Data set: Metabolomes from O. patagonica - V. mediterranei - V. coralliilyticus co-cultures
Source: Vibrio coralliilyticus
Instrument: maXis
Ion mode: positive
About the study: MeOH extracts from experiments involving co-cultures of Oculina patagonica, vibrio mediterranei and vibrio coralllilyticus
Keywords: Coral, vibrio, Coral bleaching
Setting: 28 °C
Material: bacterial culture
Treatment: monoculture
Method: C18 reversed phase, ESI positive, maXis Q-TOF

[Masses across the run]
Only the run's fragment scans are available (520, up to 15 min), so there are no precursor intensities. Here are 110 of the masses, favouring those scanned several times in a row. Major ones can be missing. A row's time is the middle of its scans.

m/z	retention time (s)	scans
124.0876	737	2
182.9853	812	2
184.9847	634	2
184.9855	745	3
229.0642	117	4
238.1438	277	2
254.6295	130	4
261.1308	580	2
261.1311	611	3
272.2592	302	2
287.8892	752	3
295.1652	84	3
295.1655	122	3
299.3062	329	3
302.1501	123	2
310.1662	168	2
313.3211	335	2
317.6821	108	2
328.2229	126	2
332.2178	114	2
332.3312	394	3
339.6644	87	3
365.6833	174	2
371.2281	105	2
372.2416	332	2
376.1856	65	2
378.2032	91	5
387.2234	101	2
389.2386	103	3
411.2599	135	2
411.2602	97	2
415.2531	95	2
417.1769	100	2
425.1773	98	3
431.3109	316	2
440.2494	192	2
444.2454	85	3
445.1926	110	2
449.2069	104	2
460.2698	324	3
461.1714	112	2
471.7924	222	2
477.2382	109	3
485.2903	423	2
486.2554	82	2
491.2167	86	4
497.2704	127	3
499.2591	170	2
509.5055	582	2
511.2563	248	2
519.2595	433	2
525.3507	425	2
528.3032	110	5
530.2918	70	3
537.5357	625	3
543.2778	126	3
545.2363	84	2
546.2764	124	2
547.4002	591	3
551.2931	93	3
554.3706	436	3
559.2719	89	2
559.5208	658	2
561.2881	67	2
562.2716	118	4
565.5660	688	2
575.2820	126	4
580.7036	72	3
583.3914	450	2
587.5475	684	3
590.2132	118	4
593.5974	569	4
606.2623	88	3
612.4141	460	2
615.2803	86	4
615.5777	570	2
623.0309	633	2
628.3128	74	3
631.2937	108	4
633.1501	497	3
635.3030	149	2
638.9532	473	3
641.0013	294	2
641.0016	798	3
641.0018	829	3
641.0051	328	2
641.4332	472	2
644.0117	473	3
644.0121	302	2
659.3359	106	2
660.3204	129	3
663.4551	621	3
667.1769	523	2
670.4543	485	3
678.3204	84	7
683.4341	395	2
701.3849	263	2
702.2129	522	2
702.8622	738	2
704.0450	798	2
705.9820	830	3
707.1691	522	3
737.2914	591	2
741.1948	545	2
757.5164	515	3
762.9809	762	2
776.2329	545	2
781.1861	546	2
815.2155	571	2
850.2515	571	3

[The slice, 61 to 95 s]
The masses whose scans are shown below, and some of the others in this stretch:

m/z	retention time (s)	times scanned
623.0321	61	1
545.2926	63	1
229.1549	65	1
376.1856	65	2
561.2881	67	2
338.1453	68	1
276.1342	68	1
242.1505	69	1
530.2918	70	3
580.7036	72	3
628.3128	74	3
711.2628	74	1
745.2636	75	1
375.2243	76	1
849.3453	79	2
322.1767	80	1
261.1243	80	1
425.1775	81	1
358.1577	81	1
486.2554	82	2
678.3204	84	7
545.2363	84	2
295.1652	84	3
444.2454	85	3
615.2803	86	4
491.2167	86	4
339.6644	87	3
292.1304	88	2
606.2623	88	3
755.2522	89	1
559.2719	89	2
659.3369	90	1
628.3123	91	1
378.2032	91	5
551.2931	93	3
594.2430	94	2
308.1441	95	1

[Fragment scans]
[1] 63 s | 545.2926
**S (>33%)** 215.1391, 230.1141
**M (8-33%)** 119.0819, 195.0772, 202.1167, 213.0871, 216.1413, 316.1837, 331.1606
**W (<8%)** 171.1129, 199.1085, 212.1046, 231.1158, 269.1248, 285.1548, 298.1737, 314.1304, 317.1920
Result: Ion C23H41N6O9+, likely [M+H]+ of C23H40N6O9; structure open. (p = 0.99). Class: Carboxylic acids and derivatives.
Possible structures for C23H40N6O9 [M+H]+ (probability): CC(C)C(NC(=O)C1CCCN1C(=O)C(NC(=O)C(CCC(N)=O)NC(=O)C(N)C(C)O)C(C)O)C(=O)O (in silico) (0.22) | not listed (0.78)
Assigned peaks: 119.0819: C4H11N2O2+ | 171.1129: C8H15N2O2+ | 195.0772: C9H11N2O3+ | 199.1085: C9H15N2O3+ | 215.1391: C10H19N2O3+ | 230.1141: C9H16N3O4+ | 298.1737: C9H24N5O6+ | 314.1304: C8H20N5O8+ | 316.1837: C9H26N5O7+ | 317.1920: C12H25N6O4+ | 331.1606: C13H23N4O6+

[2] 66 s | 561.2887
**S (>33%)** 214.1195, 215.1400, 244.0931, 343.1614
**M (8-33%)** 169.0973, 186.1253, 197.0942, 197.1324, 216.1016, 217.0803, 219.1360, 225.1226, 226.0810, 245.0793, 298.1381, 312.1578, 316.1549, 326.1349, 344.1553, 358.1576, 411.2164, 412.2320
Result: Ion C23H41N6O10+, likely [M+H]+ of C23H40N6O10; structure open. (p = 0.96).
Assigned peaks: 169.0973: C8H13N2O2+ | 197.1324: C15H17+ | 214.1195: C9H16N3O3+ | 215.1400: C10H19N2O3+ | 216.1016: C13H14NO2+ | 225.1226: C11H17N2O3+ | 244.0931: C9H14N3O5+ | 312.1578: C14H22N3O5+ | 326.1349: C14H20N3O6+ | 358.1576: C10H24N5O9+

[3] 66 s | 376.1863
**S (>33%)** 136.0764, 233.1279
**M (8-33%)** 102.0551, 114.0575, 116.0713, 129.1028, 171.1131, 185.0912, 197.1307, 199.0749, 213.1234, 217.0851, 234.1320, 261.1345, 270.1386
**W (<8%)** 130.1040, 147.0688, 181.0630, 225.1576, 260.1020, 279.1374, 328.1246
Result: Ion formula probably C19H26N3O5+. (p = 0.57).
Possible structures for C19H25N3O5 [M+H]+ (probability): Tyr-Pro-Pro, NC(Cc1ccc(O)cc1)C(=O)N1CCCC1C(=O)N1CCCC1C(=O)O (0.19) | Pro-Tyr-Pro, O=C(NC(Cc1ccc(O)cc1)C(=O)N1CCCC1C(=O)O)C1CCCN1 (0.15) | O=C(NC(Cc1cccc(O)c1)C(=O)N1CCCC1C(=O)O)C1CCCN1 (in silico) (0.03) | not listed (0.63)
Assigned peaks: 102.0551: C4H8NO2+ | 116.0713: C5H10NO2+ | 129.1028: C6H13N2O+ | 136.0764: C8H10NO+ | 171.1131: C8H15N2O2+ | 185.0912: C8H13N2O3+ | 199.0749: C13H11O2+ | 213.1234: C10H17N2O3+ | 217.0851: C13H13O3+ | 233.1279: C13H17N2O2+ | 260.1020: C13H14N3O3+

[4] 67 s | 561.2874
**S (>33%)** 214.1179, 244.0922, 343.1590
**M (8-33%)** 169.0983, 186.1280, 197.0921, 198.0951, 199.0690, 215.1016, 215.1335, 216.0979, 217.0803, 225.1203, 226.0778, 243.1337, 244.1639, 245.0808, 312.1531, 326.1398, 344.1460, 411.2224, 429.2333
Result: Ion C23H41N6O10+, likely [M+H]+ of C23H40N6O10; structure open. (p = 0.97). Class: Carboxylic acids and derivatives.
Assigned peaks: 169.0983: C8H13N2O2+ | 186.1280: C13H16N+ | 197.0921: C9H13N2O3+ | 214.1179: C9H16N3O3+ | 216.0979: C8H14N3O4+ | 225.1203: C6H17N4O5+ | 244.0922: C9H14N3O5+ | 344.1460: C14H22N3O7+

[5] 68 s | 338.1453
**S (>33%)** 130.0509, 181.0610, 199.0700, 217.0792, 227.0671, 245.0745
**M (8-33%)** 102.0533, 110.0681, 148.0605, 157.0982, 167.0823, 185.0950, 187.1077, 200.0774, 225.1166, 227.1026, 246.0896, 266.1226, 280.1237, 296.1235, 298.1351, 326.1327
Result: No formula scored well. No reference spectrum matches.

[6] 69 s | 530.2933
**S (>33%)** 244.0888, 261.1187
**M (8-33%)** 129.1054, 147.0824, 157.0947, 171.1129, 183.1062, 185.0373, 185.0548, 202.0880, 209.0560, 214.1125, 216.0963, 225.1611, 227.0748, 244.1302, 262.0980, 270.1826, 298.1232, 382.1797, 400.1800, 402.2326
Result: Ion C22H40N7O8+, likely [M+H]+ of C22H39N7O8; structure open. This scan alone may not settle the call. (p = 0.90).
Assigned peaks: 171.1129: C8H15N2O2+ | 225.1611: C12H21N2O2+ | 261.1187: C9H17N4O5+ | 270.1826: C13H24N3O3+ | 400.1800: C16H26N5O7+

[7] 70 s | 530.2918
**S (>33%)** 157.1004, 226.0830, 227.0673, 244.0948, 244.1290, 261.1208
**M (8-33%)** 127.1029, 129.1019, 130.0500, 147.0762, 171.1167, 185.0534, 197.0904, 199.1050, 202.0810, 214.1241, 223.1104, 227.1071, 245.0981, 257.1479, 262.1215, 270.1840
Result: Ion C22H40N7O8+, likely [M+H]+ of C22H39N7O8; structure open. This scan alone may not settle the call. (p = 0.83).
Assigned peaks: 129.1019: C6H13N2O+ | 130.0500: C5H8NO3+ | 147.0762: C5H11N2O3+ | 157.1004: C12H13+ | 171.1167: C13H15+ | 199.1050: C4H15N4O5+ | 214.1241: C14H16NO+ | 227.1071: C15H15O2+ | 261.1208: C9H17N4O5+

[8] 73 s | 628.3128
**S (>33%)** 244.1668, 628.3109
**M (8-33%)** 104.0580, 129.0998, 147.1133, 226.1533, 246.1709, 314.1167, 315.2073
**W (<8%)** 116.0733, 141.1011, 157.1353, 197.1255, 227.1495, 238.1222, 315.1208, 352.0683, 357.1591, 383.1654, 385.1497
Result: Ion C27H46N7O8S+, likely [M+H]+ of C27H45N7O8S; structure open. This scan alone may not settle the call. (p = 0.83).
Possible structures for C27H45N7O8S [M+H]+ (probability): CSCCC(NC(=O)C(C)NC(=O)C1CCC(=O)N1)C(=O)NC(C)C(=O)N1CCCC1C(=O)NC(CCCCN)C(=O)O (in silico) (0.15) | not listed (0.85)
Assigned peaks: 147.1133: C6H15N2O2+ | 197.1255: C5H17N4O4+ | 227.1495: C10H19N4O2+ | 244.1668: C11H22N3O3+ | 315.2073: C19H27N2O2+ | 628.3109: C27H46N7O8S+ (precursor)

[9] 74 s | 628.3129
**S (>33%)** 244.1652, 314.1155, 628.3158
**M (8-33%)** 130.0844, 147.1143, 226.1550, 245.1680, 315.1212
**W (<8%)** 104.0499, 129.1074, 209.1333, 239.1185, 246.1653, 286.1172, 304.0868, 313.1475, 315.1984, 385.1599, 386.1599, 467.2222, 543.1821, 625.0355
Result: Ion C27H46N7O8S+, likely [M+H]+ of C27H45N7O8S; structure open. (p = 0.83).
Possible structures for C27H45N7O8S [M+H]+ (probability): CSCCC(NC(=O)C(C)NC(=O)C1CCC(=O)N1)C(=O)NC(C)C(=O)N1CCCC1C(=O)NC(CCCCN)C(=O)O (in silico) (0.19) | not listed (0.81)
Assigned peaks: 104.0499: C7H6N+ | 147.1143: C6H15N2O2+ | 226.1550: C11H20N3O2+ | 244.1652: C11H22N3O3+ | 385.1599: C17H25N2O8+ | 628.3158: C27H46N7O8S+ (precursor)

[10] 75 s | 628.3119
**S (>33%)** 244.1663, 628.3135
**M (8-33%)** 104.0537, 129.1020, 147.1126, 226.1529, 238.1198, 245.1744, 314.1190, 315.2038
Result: Ion C27H46N7O8S+, likely [M+H]+ of C27H45N7O8S; structure open. (p = 0.93). Class: Polypeptides.
Possible structures for C27H45N7O8S [M+H]+ (probability): CSCCC(NC(=O)C(C)NC(=O)C1CCC(=O)N1)C(=O)NC(C)C(=O)N1CCCC1C(=O)NC(CCCCN)C(=O)O (in silico) (0.20) | not listed (0.80)
Assigned peaks: 104.0537: C4H10NS+ | 129.1020: C6H13N2O+ | 147.1126: C6H15N2O2+ | 226.1529: C6H20N5O4+ | 238.1198: C11H16N3O3+ | 244.1663: C11H22N3O3+ | 315.2038: C14H27N4O4+ | 628.3135: C27H46N7O8S+ (precursor)

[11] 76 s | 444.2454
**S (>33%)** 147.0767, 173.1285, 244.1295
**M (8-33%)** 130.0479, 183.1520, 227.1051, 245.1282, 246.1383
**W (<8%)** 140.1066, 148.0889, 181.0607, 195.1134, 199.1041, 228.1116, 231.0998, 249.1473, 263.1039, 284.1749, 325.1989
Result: Ion C19H34N5O7+, likely [M+H]+ of C19H33N5O7; structure open. (p = 0.94).
Possible structures for C19H33N5O7 [M+H]+ (probability): CCC(C)C(NC(=O)C(N)CO)C(=O)N1CCCC1C(=O)NC(CCC(N)=O)C(=O)O (in silico) (0.13) | CC(C)CC(NC(=O)C(N)CO)C(=O)N1CCCC1C(=O)NC(CCC(N)=O)C(=O)O (in silico) (0.06) | not listed (0.81)
Assigned peaks: 140.1066: C8H14NO+ | 147.0767: C5H11N2O3+ | 173.1285: C8H17N2O2+ | 181.0607: C8H9N2O3+ | 195.1134: C10H15N2O2+ | 199.1041: C4H15N4O5+ | 228.1116: C13H14N3O+ | 244.1295: C10H18N3O4+ | 284.1749: C17H22N3O+

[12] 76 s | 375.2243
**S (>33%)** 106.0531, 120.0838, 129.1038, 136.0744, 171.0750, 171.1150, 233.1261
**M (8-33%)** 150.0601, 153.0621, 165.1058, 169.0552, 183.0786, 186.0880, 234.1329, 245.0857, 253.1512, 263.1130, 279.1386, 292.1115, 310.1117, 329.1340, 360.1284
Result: Ion formula probably C16H31N4O6+. The call may need more than this one scan.

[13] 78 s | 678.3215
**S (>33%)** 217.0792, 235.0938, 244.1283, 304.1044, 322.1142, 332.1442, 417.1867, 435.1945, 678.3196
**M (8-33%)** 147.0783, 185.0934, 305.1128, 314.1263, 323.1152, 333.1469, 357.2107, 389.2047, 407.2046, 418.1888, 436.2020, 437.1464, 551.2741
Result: Ion formula probably C29H44N9O10+. This scan alone may not settle the call. (p = 0.67).
Assigned peaks: 185.0934: C8H13N2O3+ | 437.1464: C21H25O10+ | 678.3196: C29H44N9O10+ (precursor)

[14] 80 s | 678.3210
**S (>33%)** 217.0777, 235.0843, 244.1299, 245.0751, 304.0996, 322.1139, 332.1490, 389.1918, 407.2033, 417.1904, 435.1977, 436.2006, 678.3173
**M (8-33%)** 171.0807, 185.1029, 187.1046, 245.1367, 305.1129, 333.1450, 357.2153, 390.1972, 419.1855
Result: Ion formula probably C29H44N9O10+. (p = 0.61).
Assigned peaks: 171.0807: C12H11O+ | 185.1029: C7H13N4O2+ | 678.3173: C29H44N9O10+ (precursor)

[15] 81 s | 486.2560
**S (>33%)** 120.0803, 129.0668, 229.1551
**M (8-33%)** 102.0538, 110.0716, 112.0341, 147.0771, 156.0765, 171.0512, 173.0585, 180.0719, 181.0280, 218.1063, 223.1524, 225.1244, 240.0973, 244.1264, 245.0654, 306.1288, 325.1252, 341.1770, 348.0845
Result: Ion C21H36N5O8+, likely [M+H]+ of C21H35N5O8; structure open. This scan alone may not settle the call. (p = 0.89).
Assigned peaks: 110.0716: C5H8N3+ | 120.0803: C8H10N+ | 129.0668: C5H9N2O2+ | 147.0771: C5H11N2O3+ | 156.0765: C6H10N3O2+ | 225.1244: C11H17N2O3+ | 229.1551: C11H21N2O3+ | 240.0973: C10H14N3O4+ | 244.1264: C5H18N5O6+ | 306.1288: C11H20N3O7+

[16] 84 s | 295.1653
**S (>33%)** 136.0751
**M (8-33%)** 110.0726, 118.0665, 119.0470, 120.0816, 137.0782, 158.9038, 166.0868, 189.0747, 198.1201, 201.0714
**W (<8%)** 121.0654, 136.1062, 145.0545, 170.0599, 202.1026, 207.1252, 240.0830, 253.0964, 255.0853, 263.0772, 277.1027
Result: [M+H]+ of C15H22N2O4; a weak lead is H-Tyr-Leu-OH, CC(C)CC(NC(=O)C(N)Cc1ccc(O)cc1)C(=O)O or something close to it. (p = 0.57). Class: Carboxylic acids and derivatives.
Assigned peaks: 118.0665: C8H8N+ | 120.0816: C8H10N+ | 121.0654: C8H9O+ | 136.0751: C8H10NO+ | 166.0868: C9H12NO2+

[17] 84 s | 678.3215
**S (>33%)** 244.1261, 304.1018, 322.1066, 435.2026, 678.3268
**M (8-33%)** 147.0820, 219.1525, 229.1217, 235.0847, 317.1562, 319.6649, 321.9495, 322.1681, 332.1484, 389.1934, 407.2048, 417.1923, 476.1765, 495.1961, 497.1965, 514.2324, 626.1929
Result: Ion formula probably C29H44N9O10+. This scan alone may not settle the call. (p = 0.79).
Assigned peaks: 322.1681: C18H20N5O+ | 678.3268: C29H44N9O10+ (precursor)

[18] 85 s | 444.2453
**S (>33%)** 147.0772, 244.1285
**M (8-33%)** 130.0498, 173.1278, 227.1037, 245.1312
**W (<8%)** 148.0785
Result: Ion C19H34N5O7+, likely [M+H]+ of C19H33N5O7; structure open. (p = 0.98).
Possible structures for C19H33N5O7 [M+H]+ (probability): CCC(C)C(NC(=O)C(N)CO)C(=O)N1CCCC1C(=O)NC(CCC(N)=O)C(=O)O (in silico) (0.13) | CC(C)CC(NC(=O)C(N)CO)C(=O)N1CCCC1C(=O)NC(CCC(N)=O)C(=O)O (in silico) (0.06) | not listed (0.81)
Assigned peaks: 130.0498: C5H8NO3+ | 147.0772: C5H11N2O3+ | 173.1278: C8H17N2O2+ | 227.1037: C10H15N2O4+ | 244.1285: C10H18N3O4+

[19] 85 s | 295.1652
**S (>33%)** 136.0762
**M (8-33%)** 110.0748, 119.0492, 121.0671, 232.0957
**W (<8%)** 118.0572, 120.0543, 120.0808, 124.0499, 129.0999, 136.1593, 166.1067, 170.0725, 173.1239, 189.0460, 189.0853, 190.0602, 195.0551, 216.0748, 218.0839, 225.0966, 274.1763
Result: Ion C15H23N2O4+, likely [M+H]+ of C15H22N2O4; structure open. (p = 0.95). Class: Carboxylic acids and derivatives.
Assigned peaks: 119.0492: C8H7O+ | 120.0808: C8H10N+ | 136.0762: C8H10NO+ | 166.1067: C6H16NO4+ | 232.0957: C13H14NO3+

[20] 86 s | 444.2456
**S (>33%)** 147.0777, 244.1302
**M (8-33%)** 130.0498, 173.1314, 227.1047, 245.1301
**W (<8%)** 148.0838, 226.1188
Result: Ion C19H34N5O7+, likely [M+H]+ of C19H33N5O7; structure open. (p = 0.97).
Possible structures for C19H33N5O7 [M+H]+ (probability): CCC(C)C(NC(=O)C(N)CO)C(=O)N1CCCC1C(=O)NC(CCC(N)=O)C(=O)O (in silico) (0.13) | CC(C)CC(NC(=O)C(N)CO)C(=O)N1CCCC1C(=O)NC(CCC(N)=O)C(=O)O (in silico) (0.06) | not listed (0.81)
Assigned peaks: 130.0498: C5H8NO3+ | 147.0777: C5H11N2O3+ | 173.1314: C13H17+ | 226.1188: C10H16N3O3+ | 244.1302: C10H18N3O4+

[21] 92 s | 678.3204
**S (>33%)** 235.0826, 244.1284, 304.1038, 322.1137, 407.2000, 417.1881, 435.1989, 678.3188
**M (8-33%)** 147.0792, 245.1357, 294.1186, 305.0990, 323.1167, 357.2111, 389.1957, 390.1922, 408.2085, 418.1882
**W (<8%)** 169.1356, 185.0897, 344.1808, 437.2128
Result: Ion formula probably C29H44N9O10+. (p = 0.61).
Assigned peaks: 245.1357: C8H17N6O3+ | 678.3188: C29H44N9O10+ (precursor)

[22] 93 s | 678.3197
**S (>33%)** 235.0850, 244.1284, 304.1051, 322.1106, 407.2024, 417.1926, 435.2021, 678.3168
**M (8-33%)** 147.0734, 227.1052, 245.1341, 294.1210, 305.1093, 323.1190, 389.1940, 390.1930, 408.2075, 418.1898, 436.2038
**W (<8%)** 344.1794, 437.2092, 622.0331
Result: Ion formula probably C29H44N9O10+. (p = 0.61)

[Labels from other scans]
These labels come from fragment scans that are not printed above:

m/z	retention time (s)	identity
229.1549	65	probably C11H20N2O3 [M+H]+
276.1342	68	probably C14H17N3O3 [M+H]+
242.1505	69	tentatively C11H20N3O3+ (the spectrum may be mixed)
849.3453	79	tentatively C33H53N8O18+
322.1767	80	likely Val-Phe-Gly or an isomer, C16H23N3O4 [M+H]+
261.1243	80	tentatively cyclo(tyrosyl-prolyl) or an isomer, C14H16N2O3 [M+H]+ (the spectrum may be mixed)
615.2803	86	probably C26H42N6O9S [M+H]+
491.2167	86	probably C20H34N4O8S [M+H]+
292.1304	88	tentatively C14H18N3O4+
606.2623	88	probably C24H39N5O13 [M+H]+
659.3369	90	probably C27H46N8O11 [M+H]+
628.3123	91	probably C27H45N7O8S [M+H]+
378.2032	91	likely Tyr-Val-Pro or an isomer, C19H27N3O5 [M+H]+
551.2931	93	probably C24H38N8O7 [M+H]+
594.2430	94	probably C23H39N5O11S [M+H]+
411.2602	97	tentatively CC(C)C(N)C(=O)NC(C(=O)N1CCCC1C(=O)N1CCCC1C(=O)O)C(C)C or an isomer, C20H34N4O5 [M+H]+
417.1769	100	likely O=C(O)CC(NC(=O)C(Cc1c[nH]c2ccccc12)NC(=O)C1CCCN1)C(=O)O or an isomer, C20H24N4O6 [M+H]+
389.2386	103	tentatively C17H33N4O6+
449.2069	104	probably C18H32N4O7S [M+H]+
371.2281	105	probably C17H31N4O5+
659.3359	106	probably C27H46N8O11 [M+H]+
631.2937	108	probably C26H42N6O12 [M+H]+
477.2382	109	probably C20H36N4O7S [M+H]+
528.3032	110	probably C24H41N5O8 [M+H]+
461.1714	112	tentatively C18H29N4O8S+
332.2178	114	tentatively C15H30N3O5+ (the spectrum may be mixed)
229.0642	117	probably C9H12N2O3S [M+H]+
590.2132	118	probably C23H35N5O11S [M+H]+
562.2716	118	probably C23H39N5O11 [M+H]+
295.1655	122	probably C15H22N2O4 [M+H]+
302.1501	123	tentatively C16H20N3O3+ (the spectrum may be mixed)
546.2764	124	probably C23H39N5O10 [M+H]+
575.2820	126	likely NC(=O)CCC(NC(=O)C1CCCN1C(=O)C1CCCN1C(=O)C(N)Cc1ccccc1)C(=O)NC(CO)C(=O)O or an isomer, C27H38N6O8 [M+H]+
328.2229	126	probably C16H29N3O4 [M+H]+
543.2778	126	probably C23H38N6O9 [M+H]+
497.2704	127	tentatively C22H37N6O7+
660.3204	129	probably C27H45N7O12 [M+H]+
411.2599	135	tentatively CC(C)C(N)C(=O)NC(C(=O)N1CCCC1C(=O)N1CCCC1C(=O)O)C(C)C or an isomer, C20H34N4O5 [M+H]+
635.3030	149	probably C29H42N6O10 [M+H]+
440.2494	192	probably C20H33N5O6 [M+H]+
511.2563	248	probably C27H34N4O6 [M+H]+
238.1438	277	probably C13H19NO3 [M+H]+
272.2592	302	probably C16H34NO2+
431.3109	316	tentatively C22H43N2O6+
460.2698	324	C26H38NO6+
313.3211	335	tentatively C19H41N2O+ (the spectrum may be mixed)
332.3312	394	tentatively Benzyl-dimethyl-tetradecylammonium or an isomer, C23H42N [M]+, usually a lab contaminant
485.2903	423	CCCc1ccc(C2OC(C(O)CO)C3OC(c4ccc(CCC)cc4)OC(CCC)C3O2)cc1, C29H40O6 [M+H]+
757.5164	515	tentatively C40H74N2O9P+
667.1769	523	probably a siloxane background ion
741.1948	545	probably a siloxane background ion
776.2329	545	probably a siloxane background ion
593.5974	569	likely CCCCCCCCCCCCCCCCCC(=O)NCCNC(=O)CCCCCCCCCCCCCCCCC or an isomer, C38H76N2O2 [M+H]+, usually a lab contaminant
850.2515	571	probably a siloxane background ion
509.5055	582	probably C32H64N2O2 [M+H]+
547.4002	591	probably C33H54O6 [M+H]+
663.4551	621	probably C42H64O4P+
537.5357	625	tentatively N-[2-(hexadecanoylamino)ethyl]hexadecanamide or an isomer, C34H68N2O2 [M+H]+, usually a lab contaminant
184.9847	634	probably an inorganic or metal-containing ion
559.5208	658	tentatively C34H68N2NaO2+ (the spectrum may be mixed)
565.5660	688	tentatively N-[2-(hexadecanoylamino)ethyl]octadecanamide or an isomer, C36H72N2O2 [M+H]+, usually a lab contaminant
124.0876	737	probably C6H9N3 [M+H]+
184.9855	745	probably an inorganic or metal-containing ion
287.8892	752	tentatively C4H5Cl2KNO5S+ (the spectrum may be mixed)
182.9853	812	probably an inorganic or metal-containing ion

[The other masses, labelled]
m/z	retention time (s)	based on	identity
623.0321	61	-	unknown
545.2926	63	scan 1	probably C23H40N6O9 [M+H]+
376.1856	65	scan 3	tentatively C19H26N3O5+
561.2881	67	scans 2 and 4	probably C23H40N6O10 [M+H]+
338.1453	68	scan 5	unknown
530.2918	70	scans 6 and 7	probably C22H39N7O8 [M+H]+
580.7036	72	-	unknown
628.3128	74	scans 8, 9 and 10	probably C27H45N7O8S [M+H]+
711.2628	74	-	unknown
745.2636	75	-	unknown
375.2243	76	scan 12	tentatively C16H31N4O6+
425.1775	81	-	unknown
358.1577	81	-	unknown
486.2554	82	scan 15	probably C21H35N5O8 [M+H]+
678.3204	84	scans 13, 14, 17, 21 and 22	tentatively C29H44N9O10+
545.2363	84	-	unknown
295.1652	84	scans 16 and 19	tentatively H-Tyr-Leu-OH or an isomer, C15H22N2O4 [M+H]+
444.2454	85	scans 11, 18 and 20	probably C19H33N5O7 [M+H]+
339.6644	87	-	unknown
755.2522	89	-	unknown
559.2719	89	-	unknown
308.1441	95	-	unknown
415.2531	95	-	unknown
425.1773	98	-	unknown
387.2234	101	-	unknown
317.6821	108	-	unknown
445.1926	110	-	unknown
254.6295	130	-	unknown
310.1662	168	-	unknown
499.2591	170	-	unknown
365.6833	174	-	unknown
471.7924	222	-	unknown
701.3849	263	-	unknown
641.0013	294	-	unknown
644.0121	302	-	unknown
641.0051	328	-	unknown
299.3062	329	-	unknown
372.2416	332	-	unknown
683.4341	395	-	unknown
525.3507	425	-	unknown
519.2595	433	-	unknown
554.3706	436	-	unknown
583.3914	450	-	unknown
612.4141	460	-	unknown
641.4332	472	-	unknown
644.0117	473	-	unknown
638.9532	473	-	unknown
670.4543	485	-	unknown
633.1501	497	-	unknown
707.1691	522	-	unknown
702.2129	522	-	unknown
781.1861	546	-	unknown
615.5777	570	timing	probably [M+Na]+ of the molecule that gives 593.5974 (C38H76N2O2), usually a lab contaminant
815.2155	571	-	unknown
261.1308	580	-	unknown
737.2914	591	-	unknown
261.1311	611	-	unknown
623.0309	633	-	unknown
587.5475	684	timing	probably [M+Na]+ of the molecule that gives 565.5660 (tentatively N-[2-(hexadecanoylamino)ethyl]octadecanamide or an isomer), usually a lab contaminant
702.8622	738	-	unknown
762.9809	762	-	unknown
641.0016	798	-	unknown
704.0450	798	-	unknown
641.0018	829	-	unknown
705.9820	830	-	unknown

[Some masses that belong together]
- At 569 s, 2 masses probably come from one molecule, likely CCCCCCCCCCCCCCCCCC(=O)NCCNC(=O)CCCCCCCCCCCCCCCCC or an isomer (C38H76N2O2), usually a lab contaminant: 593.5974 [M+H]+ and 615.5777 [M+Na]+.
- At 688 s, 2 masses probably come from one molecule, tentatively N-[2-(hexadecanoylamino)ethyl]octadecanamide or an isomer (C36H72N2O2), usually a lab contaminant: 565.5660 [M+H]+ and 587.5475 [M+Na]+.